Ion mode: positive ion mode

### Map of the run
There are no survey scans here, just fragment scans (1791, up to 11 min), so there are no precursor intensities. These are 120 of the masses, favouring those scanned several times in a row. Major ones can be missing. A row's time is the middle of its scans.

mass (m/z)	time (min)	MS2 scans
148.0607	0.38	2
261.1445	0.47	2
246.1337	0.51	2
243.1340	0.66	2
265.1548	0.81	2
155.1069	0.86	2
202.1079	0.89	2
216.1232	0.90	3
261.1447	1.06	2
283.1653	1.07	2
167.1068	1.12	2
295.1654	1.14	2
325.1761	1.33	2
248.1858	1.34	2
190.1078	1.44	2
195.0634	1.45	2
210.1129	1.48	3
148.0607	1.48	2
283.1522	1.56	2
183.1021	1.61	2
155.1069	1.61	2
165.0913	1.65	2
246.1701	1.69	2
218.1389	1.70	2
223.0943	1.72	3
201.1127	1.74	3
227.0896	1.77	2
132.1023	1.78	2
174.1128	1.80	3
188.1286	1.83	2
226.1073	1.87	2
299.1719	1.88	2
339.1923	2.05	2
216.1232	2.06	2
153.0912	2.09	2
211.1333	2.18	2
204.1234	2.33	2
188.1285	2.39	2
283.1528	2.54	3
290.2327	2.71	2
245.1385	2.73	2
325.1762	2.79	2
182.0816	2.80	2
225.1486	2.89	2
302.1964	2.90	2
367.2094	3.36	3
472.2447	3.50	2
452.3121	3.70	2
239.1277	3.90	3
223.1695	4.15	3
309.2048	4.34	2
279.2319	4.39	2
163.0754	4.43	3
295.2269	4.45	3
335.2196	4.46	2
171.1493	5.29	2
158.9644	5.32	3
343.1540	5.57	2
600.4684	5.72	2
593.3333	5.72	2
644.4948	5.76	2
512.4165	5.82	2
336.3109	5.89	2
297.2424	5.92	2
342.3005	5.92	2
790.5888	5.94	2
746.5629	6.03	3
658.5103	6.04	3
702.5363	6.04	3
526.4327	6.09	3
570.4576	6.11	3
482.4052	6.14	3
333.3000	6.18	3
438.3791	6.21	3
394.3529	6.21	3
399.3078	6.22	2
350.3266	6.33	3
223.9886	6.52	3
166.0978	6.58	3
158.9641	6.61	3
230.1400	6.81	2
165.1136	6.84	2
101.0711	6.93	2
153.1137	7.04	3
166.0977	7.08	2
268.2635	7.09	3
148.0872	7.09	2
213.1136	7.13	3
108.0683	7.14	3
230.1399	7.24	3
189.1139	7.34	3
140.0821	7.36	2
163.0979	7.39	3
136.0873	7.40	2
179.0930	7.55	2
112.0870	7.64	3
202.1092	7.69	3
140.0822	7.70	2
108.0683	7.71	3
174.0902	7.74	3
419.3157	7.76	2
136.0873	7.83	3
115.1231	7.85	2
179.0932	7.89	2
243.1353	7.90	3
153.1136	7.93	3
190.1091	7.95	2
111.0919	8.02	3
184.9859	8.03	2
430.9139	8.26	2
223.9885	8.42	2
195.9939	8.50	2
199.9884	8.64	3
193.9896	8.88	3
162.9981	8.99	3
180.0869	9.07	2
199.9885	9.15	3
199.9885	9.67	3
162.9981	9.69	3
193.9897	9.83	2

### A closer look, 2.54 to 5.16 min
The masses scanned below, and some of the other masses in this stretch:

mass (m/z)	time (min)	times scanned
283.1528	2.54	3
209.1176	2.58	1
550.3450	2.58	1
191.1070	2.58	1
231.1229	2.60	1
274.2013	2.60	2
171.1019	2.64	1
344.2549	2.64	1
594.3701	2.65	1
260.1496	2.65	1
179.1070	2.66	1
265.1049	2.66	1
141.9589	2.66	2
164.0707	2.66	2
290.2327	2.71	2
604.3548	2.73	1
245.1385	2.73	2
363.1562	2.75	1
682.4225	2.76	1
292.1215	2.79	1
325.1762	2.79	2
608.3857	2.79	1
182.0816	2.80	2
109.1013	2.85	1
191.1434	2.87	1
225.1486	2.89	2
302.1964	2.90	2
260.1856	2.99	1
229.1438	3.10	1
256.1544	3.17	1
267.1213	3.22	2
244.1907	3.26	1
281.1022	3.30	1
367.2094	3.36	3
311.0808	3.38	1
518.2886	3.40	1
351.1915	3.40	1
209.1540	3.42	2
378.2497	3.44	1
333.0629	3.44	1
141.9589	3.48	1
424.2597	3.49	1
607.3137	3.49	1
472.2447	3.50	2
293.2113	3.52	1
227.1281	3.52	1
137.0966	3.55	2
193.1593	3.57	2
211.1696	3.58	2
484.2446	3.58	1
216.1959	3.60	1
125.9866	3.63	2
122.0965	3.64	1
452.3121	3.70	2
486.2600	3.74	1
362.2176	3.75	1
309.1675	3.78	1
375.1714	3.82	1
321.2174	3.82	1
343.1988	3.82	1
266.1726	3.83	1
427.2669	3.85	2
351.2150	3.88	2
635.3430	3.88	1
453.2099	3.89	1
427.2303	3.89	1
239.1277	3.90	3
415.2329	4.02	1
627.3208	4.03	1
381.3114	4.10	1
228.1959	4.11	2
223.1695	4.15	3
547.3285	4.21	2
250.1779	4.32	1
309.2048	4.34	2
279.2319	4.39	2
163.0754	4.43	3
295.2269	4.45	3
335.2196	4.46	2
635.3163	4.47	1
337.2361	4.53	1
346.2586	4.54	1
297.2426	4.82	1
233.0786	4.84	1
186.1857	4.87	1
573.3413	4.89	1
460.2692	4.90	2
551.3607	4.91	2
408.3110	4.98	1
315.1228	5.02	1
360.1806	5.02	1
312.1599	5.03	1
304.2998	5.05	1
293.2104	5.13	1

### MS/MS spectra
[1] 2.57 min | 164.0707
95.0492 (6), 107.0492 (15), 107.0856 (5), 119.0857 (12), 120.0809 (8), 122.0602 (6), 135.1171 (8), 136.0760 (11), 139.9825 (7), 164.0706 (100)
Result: C9H10NO2+; most likely C9H9NO2 as [M+H]+. No structure assigned.
Annotated peaks:
95.0492 C6H7O+ (C3H3NO lost)
107.0492 C7H7O+ (C2H3NO lost)
120.0809 C8H10N+ (CO2 lost)
122.0602 C7H8NO+ (C2H2O lost)
136.0760 C8H10NO+ (CO lost)
164.0706 C9H10NO2+ (precursor)
Chance of each structure for C9H9NO2 [M+H]+:
O=CNC=Cc1ccc(O)cc1: 0.11
4-phenyl-1,3-oxazolidin-2-one, O=C1NC(c2ccccc2)CO1: 0.09
Cc1cc(N=C=O)cc(O)c1C (in silico): 0.05
something else: 0.75

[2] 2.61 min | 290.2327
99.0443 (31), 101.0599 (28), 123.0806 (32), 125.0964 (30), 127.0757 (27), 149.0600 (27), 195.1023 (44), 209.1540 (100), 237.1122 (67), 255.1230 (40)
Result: Tentative composition C15H32NO4+.
Annotated peaks:
99.0443 C5H7O2+
101.0599 C5H9O2+
123.0806 C8H11O+
125.0964 C8H13O+
127.0757 C7H11O2+
209.1540 C13H21O2+

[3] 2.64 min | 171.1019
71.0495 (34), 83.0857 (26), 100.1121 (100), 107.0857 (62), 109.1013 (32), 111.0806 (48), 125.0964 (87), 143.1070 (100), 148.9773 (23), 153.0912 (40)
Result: Losses from the precursor: CO to 143.1070, CH2O2 to 125.0964, C2H4O2 to 111.0806, CH2O2 + H2O to 107.0857. Low-mass fragments fit 143.1070 C8H15O2+, 125.0964 C8H13O+, 111.0806 C7H11O+, 109.1013 C8H13+, 107.0857 C8H11+, 83.0857 C6H11+, 71.0495 C4H7O+. No formula scored well. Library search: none.

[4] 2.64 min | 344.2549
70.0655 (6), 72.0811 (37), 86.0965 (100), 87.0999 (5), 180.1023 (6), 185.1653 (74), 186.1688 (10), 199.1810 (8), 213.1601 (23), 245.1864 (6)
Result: C17H34N3O4+; most likely C17H33N3O4 as [M+H]+. No structure assigned. Likely class: Polypeptides.
Annotated peaks:
70.0655 C4H8N+
72.0811 C4H10N+
86.0965 C5H12N+
180.1023 C10H14NO2+
185.1653 C10H21N2O+
199.1810 C11H23N2O+
213.1601 C11H21N2O2+
245.1864 C12H25N2O3+ (C5H9NO lost)
Chance of each structure for C17H33N3O4 [M+H]+:
Val-Ile-Ile, CCC(C)C(NC(=O)C(NC(=O)C(N)C(C)C)C(C)CC)C(=O)O: 0.06
Val-Ile-Leu, CCC(C)C(NC(=O)C(N)C(C)C)C(=O)NC(CC(C)C)C(=O)O: 0.04
Val-Leu-Ile, CCC(C)C(NC(=O)C(CC(C)C)NC(=O)C(N)C(C)C)C(=O)O: 0.03
something else: 0.87

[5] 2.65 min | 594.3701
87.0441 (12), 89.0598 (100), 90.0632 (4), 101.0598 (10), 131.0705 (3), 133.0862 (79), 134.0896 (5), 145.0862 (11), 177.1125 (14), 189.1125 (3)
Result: C25H56NO14+; most likely C25H52O14 as [M+NH4]+. No structure assigned.
Annotated peaks:
87.0441 C4H7O2+
89.0598 C4H9O2+
101.0598 C5H9O2+
133.0862 C6H13O3+
145.0862 C7H13O3+
177.1125 C8H17O4+
Chance of each structure for C25H52O14 [M+NH4]+:
OCCOCCOCCOCCOCCOCCOCC(O)COCCOCCOCCOCCOCCO (in silico): 0.07
OCCOCCOCCOCCOCCOCCOCCOCCOCCOCCOCCOCC(O)CO (in silico): 0.05
COC(O)COCCOCCOCCOCCOCCOCCOCCOCCOCCOCCOCCO: 0.04
OCCOCCOCCOCCOCCOCCOCCOCC(O)COCCOCCOCCOCCO (in silico): 0.03
something else: 0.81

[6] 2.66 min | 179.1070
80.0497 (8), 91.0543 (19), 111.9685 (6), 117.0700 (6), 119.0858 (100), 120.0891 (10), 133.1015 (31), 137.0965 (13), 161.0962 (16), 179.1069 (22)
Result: C11H15O2+; most likely C11H14O2 as [M+H]+. No structure assigned.
Annotated peaks:
91.0543 C7H7+ (C4H8O2 lost)
117.0700 C9H9+ (C2H6O2 lost)
119.0858 C9H11+ (C2H4O2 lost)
133.1015 C10H13+ (CH2O2 lost)
137.0965 C9H13O+ (C2H2O lost)
161.0962 C11H13O+ (H2O lost)
179.1069 C11H15O2+ (precursor)

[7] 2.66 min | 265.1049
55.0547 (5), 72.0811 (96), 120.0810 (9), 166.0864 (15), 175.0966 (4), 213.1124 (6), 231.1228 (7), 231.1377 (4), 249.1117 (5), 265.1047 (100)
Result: Tentative composition C12H18NaO5+. A better scan would help confirm this.

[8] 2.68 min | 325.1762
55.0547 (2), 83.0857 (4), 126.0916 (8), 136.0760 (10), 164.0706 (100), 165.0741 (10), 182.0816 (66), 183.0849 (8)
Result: C16H25N2O5+; most likely C16H24N2O5 as [M+H]+. No structure assigned. A better scan would help confirm this.
Annotated peaks:
126.0916 C7H12NO+
136.0760 C8H10NO+
164.0706 C9H10NO2+
182.0816 C9H12NO3+

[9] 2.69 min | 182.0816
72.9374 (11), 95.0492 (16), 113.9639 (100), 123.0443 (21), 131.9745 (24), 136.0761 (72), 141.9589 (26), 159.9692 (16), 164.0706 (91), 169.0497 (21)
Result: C9H12NO3+; most likely C9H11NO3 as [M+H]+. No structure assigned.
Annotated peaks:
95.0492 C6H7O+ (C3H5NO2 lost)
123.0443 C7H7O2+ (C2H5NO lost)
136.0761 C8H10NO+ (CH2O2 lost)
164.0706 C9H10NO2+ (H2O lost)

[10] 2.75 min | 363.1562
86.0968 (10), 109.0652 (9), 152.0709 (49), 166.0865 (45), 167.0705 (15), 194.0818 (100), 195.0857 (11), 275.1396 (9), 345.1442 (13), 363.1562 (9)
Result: C18H23N2O6+; most likely C18H22N2O6 as [M+H]+. No structure assigned. A better scan would help confirm this.
Annotated peaks:
86.0968 C5H12N+
109.0652 C7H9O+
152.0709 C8H10NO2+
166.0865 C9H12NO2+
167.0705 C9H11O3+
194.0818 C10H12NO3+
275.1396 C15H19N2O3+ (C3H4O3 lost)
345.1442 C18H21N2O5+ (H2O lost)
363.1562 C18H23N2O6+ (precursor)

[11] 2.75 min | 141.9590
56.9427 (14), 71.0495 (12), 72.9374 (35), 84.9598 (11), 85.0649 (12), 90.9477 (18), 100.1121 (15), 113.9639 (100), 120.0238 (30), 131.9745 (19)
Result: Likely inorganic or metal-containing ion.

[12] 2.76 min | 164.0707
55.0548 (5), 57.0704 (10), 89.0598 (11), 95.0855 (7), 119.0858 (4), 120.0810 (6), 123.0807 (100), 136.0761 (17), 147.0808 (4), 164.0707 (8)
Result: The ion is C9H10NO2+. Some main peaks are unassigned, so the spectrum may be mixed.

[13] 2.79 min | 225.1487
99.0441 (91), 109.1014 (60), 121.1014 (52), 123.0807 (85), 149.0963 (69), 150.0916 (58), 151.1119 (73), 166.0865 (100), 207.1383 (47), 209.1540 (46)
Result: C13H21O3+; most likely C13H20O3 as [M+H]+. No structure assigned.
Annotated peaks:
99.0441 C5H7O2+
109.1014 C8H13+
121.1014 C9H13+
123.0807 C8H11O+
149.0963 C10H13O+ (C3H8O2 lost)
151.1119 C10H15O+ (C3H6O2 lost)
207.1383 C13H19O2+ (H2O lost)

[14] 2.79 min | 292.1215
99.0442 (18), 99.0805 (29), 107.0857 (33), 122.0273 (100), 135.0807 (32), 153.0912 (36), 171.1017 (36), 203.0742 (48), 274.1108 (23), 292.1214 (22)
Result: C12H22NO5S+; most likely C12H21NO5S as [M+H]+. No structure assigned. Likely class: Carboxylic acids and derivatives.
Annotated peaks:
99.0442 C5H7O2+
99.0805 C6H11O+
107.0857 C8H11+
122.0273 C3H8NO2S+
135.0807 C9H11O+
153.0912 C9H13O2+
171.1017 C9H15O3+
203.0742 C9H15O3S+ (C3H7NO2 lost)
274.1108 C12H20NO4S+ (H2O lost)
292.1214 C12H22NO5S+ (precursor)

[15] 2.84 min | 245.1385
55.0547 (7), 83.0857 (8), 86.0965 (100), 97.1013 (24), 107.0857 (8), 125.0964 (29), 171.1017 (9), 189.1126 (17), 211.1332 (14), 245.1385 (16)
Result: Low-mass fragments fit 171.1017 C9H15O3+, 125.0964 C8H13O+, 107.0857 C8H11+, 97.1013 C7H13+, 86.0965 C5H12N+, 83.0857 C6H11+, 55.0547 C4H7+. Commonly read as 86.0965 (leucine or isoleucine immonium), though other structures fit. No formula scored well. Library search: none.

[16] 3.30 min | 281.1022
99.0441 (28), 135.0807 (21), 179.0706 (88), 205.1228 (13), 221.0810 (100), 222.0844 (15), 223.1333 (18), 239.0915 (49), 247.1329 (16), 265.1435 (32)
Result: C14H17O6+; most likely C14H16O6 as [M+H]+. No structure assigned.
Annotated peaks:
99.0441 C5H7O2+
135.0807 C9H11O+
179.0706 C10H11O3+
221.0810 C12H13O4+ (C2H4O2 lost)
239.0915 C12H15O5+ (C2H2O lost)

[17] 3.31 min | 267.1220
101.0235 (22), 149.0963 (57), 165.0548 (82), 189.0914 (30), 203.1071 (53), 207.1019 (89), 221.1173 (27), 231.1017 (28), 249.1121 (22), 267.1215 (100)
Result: Tentative composition C14H19O5+.
Annotated peaks:
101.0235 C4H5O3+
149.0963 C10H13O+
165.0548 C9H9O3+
189.0914 C12H13O2+ (C2H6O3 lost)
203.1071 C13H15O2+ (CH2O2 + H2O lost)
207.1019 C12H15O3+ (C2H4O2 lost)
221.1173 C13H17O3+ (CH2O2 lost)
231.1017 C14H15O3+ (2 H2O lost)
249.1121 C14H17O4+ (H2O lost)
267.1215 C14H19O5+ (precursor)

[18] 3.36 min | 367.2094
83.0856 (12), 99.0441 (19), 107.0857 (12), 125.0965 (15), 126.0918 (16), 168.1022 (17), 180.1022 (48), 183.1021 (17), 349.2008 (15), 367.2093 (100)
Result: Low-mass fragments fit 126.0918 C7H12NO+, 125.0965 C8H13O+, 107.0857 C8H11+, 99.0441 C5H7O2+, 83.0856 C6H11+. No formula scored well. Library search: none.

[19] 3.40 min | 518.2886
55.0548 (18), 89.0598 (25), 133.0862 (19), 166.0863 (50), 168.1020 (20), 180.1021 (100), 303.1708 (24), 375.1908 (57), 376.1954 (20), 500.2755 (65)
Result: Low-mass fragments fit 133.0862 C6H13O3+, 89.0598 C4H9O2+, 55.0548 C4H7+. Commonly read as 133.0862 (polyethylene glycol unit), 89.0598 (polyethylene glycol unit), though other structures fit. No formula scored well. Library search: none.

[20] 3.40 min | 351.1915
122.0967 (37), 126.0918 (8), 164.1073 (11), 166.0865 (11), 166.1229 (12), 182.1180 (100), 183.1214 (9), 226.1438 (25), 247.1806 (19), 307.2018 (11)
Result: Tentative composition C18H27N2O5+. This ion alone may not settle the call.
Annotated peaks:
122.0967 C8H12N+
126.0918 C7H12NO+
164.1073 C10H14NO+
166.0865 C9H12NO2+
166.1229 C10H16NO+
182.1180 C10H16NO2+
226.1438 C12H20NO3+
247.1806 C15H23N2O+
307.2018 C17H27N2O3+ (CO2 lost)

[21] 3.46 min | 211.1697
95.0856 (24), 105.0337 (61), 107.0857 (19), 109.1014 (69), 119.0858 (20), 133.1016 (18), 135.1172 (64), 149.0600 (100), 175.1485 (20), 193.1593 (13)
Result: C13H23O2+; most likely C13H22O2 as [M+H]+. No structure assigned.
Annotated peaks:
95.0856 C7H11+
107.0857 C8H11+
109.1014 C8H13+
133.1016 C10H13+
135.1172 C10H15+ (C3H8O2 lost)
175.1485 C13H19+ (2 H2O lost)
193.1593 C13H21O+ (H2O lost)

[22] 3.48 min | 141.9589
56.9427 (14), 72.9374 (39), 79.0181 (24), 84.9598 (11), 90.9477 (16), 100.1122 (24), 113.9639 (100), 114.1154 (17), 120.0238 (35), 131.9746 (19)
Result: Probably not a sample metabolite as such: iron adduct ion, FeC3H4NO2+.

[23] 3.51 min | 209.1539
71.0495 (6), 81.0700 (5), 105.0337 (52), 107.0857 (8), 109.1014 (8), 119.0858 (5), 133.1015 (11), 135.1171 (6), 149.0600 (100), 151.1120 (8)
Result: C13H21O2+; most likely C13H20O2 as [M+H]+. No structure assigned. Some main peaks are unassigned, so the spectrum may be mixed.

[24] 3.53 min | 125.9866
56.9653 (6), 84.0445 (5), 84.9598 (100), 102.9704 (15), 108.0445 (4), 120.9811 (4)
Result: Probably not a sample metabolite as such: calcium adduct ion, CaC3H4NO2+.

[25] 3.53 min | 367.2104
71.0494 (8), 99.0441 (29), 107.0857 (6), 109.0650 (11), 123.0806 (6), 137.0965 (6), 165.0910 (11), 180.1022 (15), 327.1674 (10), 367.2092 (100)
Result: Tentative composition C18H32NaO6+.
Annotated peaks:
71.0494 C4H7O+
99.0441 C5H7O2+
107.0857 C8H11+
109.0650 C7H9O+
123.0806 C8H11O+
137.0965 C9H13O+
165.0910 C10H13O2+
367.2092 C18H32NaO6+ (precursor)

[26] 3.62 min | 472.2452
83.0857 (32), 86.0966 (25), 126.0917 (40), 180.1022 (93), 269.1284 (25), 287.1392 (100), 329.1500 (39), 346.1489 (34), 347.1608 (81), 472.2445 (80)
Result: Tentative composition C25H34N3O6+.
Annotated peaks:
83.0857 C6H11+
86.0966 C5H12N+
126.0917 C7H12NO+
180.1022 C10H14NO2+
269.1284 C16H17N2O2+
287.1392 C16H19N2O3+
329.1500 C18H21N2O4+
347.1608 C18H23N2O5+
472.2445 C25H34N3O6+ (precursor)

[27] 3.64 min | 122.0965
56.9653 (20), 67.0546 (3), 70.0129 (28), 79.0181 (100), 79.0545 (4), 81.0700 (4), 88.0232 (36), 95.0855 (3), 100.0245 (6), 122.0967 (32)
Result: The ion is C8H12N+. Possibly formed in the source. Some main peaks are unassigned, so the spectrum may be mixed.

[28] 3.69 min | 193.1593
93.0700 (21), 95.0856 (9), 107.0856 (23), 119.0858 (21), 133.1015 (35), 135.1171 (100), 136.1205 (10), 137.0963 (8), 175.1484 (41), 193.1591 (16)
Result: This mass peaks at the same time as that of scan 21, and together they fit one molecule, C13H22O2, as [M+H]+ there and [M+H-H2O]+ here. That would make the ion C13H21O+.
Annotated peaks:
93.0700 C7H9+
95.0856 C7H11+ (C6H10O lost)
107.0856 C8H11+ (C5H10O lost)
119.0858 C9H11+ (C4H10O lost)
133.1015 C10H13+ (C3H8O lost)
135.1171 C10H15+ (C3H6O lost)
137.0963 C9H13O+ (C4H8 lost)
175.1484 C13H19+ (H2O lost)
193.1591 C13H21O+ (precursor)
Chance of each structure for C13H20O [M+H]+:
Ionone, CC(=O)C=CC1C(C)=CCCC1(C)C: 0.10
1-(3-methyl-6-prop-1-en-2-ylcyclohex-2-en-1-yl)propan-2-one, C=C(C)C1CCC(C)=CC1CC(C)=O: 0.05
pseudoionone, CC(=O)C=CC=C(C)CCC=C(C)C: 0.04
something else: 0.81

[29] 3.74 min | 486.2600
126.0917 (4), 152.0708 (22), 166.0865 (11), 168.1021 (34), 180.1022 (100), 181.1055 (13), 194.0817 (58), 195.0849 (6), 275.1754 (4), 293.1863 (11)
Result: C26H36N3O6+; most likely C26H35N3O6 as [M+H]+. No structure assigned.
Annotated peaks:
126.0917 C7H12NO+
152.0708 C8H10NO2+
166.0865 C9H12NO2+
168.1021 C9H14NO2+
180.1022 C10H14NO2+
194.0817 C10H12NO3+
275.1754 C16H23N2O2+
293.1863 C16H25N2O3+
Chance of each structure for C26H35N3O6 [M+H]+:
CCC1C(=O)NC(Cc2[nH]c(Cc3[nH]c(C=O)c(C)c3CCC(=O)O)c(CCC(=O)O)c2C)C1C (in silico): 0.12
something else: 0.88

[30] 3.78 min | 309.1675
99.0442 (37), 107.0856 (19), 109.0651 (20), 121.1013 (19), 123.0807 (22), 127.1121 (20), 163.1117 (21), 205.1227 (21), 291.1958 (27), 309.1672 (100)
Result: C15H26NaO5+; most likely C15H26O5 as [M+Na]+. No structure assigned.
Annotated peaks:
99.0442 C5H7O2+
107.0856 C8H11+
109.0651 C7H9O+
121.1013 C9H13+
123.0807 C8H11O+
127.1121 C8H15O+
163.1117 C11H15O+
205.1227 C13H17O2+
309.1672 C15H26NaO5+ (precursor)

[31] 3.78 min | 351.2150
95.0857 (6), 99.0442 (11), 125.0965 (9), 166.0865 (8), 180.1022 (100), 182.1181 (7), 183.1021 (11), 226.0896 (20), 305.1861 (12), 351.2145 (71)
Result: Tentative composition C18H32NaO5+. This ion alone may not settle the call. Some main peaks are unassigned, so the spectrum may be mixed.

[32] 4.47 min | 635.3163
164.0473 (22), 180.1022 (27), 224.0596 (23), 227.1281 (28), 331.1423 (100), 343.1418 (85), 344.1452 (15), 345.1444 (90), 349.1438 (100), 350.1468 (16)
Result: No formula scored well. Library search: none.

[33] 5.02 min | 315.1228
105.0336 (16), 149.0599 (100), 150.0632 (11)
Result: [M+H]+ of C18H18O5, probably Diethylene glycol dibenzoate, O=C(OCCOCCOC(=O)c1ccccc1)c1ccccc1.
Annotated peaks:
105.0336 C7H5O+ benzoyl
149.0599 C9H9O2+ (*CCOC(=O)c1ccccc1)
Chance of each structure for C18H18O5 [M+H]+:
Diethylene glycol dibenzoate, O=C(OCCOCCOC(=O)c1ccccc1)c1ccccc1: 0.84
something else: 0.16

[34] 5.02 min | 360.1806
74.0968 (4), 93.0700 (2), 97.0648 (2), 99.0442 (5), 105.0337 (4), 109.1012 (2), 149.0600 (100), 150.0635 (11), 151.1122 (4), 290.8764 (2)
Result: Tentative composition C20H26NO5+.
Annotated peaks:
99.0442 C5H7O2+
105.0337 C7H5O+
149.0600 C9H9O2+

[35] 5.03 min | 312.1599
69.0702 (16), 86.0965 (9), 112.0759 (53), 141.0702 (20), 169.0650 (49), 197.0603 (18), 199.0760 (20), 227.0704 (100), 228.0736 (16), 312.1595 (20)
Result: [M+H]+ of C19H21NO3, probably Piperettine, O=C(C=CC=CC=Cc1ccc2c(c1)OCO2)N1CCCCC1.
Annotated peaks:
69.0702 C5H9+
86.0965 C5H12N+ (*N1CCCCC1)
112.0759 C6H10NO+ (*C(=O)N1CCCCC1)
141.0702 C11H9+
169.0650 C12H9O+
197.0603 C13H9O2+
199.0760 C13H11O2+ (*C=CC=CC=Cc1ccc2c(c1)OCO2)
227.0704 C14H11O3+ (*C(=O)C=CC=CC=Cc1ccc2c(c1)OCO2)
312.1595 C19H22NO3+ (precursor)
Chance of each structure for C19H21NO3 [M+H]+:
Piperettine, O=C(C=CC=CC=Cc1ccc2c(c1)OCO2)N1CCCCC1: 0.72
something else: 0.28

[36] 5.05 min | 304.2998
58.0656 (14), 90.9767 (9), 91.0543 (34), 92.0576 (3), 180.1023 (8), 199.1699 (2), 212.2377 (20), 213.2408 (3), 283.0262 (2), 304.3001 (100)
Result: Benzododecinium, CCCCCCCCCCCC[N+](C)(C)Cc1ccccc1 or a close isomer (C21H38N, [M]+). A better scan would help confirm this.
Annotated peaks:
58.0656 C3H8N+
91.0543 C7H7+
212.2377 C14H30N+ (C7H8 lost)
304.3001 C21H38N+ (precursor)

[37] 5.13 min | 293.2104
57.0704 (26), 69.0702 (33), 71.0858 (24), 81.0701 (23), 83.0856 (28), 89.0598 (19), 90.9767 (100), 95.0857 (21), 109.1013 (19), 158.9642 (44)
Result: Tentative composition C18H29O3+. A better scan would help confirm this.
Annotated peaks:
57.0704 C4H9+
69.0702 C5H9+
71.0858 C5H11+
81.0701 C6H9+
83.0856 C6H11+
95.0857 C7H11+
109.1013 C8H13+

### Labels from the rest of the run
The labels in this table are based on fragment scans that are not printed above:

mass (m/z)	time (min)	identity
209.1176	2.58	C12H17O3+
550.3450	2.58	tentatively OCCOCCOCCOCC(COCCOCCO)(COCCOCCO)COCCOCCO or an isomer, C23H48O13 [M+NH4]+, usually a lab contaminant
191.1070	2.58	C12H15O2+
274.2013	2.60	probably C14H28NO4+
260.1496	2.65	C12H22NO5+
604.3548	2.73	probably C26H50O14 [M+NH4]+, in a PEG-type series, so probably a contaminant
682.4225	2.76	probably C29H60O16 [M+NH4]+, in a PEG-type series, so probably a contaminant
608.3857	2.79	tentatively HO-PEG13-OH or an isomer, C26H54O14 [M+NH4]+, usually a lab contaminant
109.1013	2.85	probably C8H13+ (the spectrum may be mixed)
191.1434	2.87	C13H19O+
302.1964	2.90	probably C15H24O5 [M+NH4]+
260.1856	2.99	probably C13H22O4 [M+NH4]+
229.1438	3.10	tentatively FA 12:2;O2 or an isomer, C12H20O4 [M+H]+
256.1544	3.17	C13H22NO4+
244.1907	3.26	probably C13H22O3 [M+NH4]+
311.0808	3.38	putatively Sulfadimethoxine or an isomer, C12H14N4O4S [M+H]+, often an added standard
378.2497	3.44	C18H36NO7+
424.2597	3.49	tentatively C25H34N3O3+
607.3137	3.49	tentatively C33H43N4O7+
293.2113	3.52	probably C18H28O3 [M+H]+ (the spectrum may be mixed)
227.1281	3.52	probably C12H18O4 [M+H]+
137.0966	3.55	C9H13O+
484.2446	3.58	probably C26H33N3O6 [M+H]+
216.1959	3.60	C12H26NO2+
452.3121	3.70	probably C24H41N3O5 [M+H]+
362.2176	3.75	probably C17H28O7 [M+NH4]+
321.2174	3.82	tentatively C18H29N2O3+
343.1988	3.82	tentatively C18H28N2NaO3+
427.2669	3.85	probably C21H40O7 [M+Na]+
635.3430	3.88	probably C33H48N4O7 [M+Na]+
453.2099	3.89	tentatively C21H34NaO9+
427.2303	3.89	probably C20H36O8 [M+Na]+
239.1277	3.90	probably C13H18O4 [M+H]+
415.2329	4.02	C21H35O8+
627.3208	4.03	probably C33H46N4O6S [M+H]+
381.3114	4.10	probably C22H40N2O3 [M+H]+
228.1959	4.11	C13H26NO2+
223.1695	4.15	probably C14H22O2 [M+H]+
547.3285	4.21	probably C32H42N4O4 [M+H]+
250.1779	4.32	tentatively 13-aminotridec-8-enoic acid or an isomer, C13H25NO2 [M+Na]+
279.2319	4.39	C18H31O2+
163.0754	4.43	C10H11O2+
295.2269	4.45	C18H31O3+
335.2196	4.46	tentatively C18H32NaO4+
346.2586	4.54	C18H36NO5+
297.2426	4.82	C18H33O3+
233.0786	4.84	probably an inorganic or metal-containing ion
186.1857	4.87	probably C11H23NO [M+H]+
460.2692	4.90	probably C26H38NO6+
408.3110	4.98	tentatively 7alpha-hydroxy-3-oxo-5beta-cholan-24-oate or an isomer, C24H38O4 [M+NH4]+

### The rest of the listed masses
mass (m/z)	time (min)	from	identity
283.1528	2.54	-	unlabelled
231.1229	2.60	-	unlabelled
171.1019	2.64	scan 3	unlabelled
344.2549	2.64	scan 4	probably C17H33N3O4 [M+H]+
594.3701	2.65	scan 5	probably C25H52O14 [M+NH4]+, in a PEG-type series, so probably a contaminant
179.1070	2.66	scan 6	probably C11H14O2 [M+H]+
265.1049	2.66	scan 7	tentatively C12H18NaO5+
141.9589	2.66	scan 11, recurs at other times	probably an inorganic or metal-containing ion (perhaps background, or a peak's tail)
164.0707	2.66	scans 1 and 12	probably C9H9NO2 [M+H]+
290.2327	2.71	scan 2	tentatively C15H32NO4+
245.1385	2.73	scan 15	unlabelled
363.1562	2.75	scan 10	probably C18H22N2O6 [M+H]+
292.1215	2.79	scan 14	probably C12H21NO5S [M+H]+
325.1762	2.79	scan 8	probably C16H24N2O5 [M+H]+
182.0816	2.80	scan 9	probably C9H11NO3 [M+H]+
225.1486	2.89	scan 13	probably C13H20O3 [M+H]+
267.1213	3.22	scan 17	tentatively C14H19O5+
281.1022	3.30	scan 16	probably C14H16O6 [M+H]+
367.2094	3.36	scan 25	tentatively C18H32NaO6+
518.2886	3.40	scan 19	unlabelled
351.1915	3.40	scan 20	tentatively C18H27N2O5+
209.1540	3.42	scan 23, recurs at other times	probably C13H20O2 [M+H]+ (the spectrum may be mixed) (perhaps background, or a peak's tail)
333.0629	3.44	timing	probably [M+Na]+ of the molecule that gives 311.0808 (putatively Sulfadimethoxine or an isomer), often an added standard
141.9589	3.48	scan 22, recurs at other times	probably an iron adduct ion (perhaps background, or a peak's tail)
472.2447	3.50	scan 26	tentatively C25H34N3O6+
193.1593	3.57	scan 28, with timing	probably [M+H-H2O]+ of the molecule that gives 211.1696 (C13H22O2)
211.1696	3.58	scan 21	probably C13H22O2 [M+H]+
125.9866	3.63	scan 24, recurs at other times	probably a calcium adduct ion (perhaps background, or a peak's tail)
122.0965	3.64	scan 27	probably C8H12N+ (the spectrum may be mixed)
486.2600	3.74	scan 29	probably C26H35N3O6 [M+H]+
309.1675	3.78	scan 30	probably C15H26O5 [M+Na]+
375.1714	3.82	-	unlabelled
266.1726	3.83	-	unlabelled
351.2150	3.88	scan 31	tentatively C18H32NaO5+ (the spectrum may be mixed)
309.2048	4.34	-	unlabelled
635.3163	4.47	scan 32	unlabelled
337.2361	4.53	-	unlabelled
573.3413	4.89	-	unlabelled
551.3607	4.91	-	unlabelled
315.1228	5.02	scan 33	likely Diethylene glycol dibenzoate, C18H18O5 [M+H]+, usually a lab contaminant
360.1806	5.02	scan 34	tentatively C20H26NO5+
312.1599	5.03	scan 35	likely Piperettine, C19H21NO3 [M+H]+
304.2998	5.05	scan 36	likely Benzododecinium or an isomer, C21H38N [M]+, usually a lab contaminant
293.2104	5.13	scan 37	tentatively C18H29O3+

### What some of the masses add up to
- At 3.38 min, 2 masses probably come from one molecule, putatively Sulfadimethoxine or an isomer (C12H14N4O4S), often an added standard: 311.0808 [M+H]+ and 333.0629 [M+Na]+.
- At 3.58 min, 2 masses probably come from one molecule, C13H22O2: 211.1696 [M+H]+ and 193.1593 [M+H-H2O]+.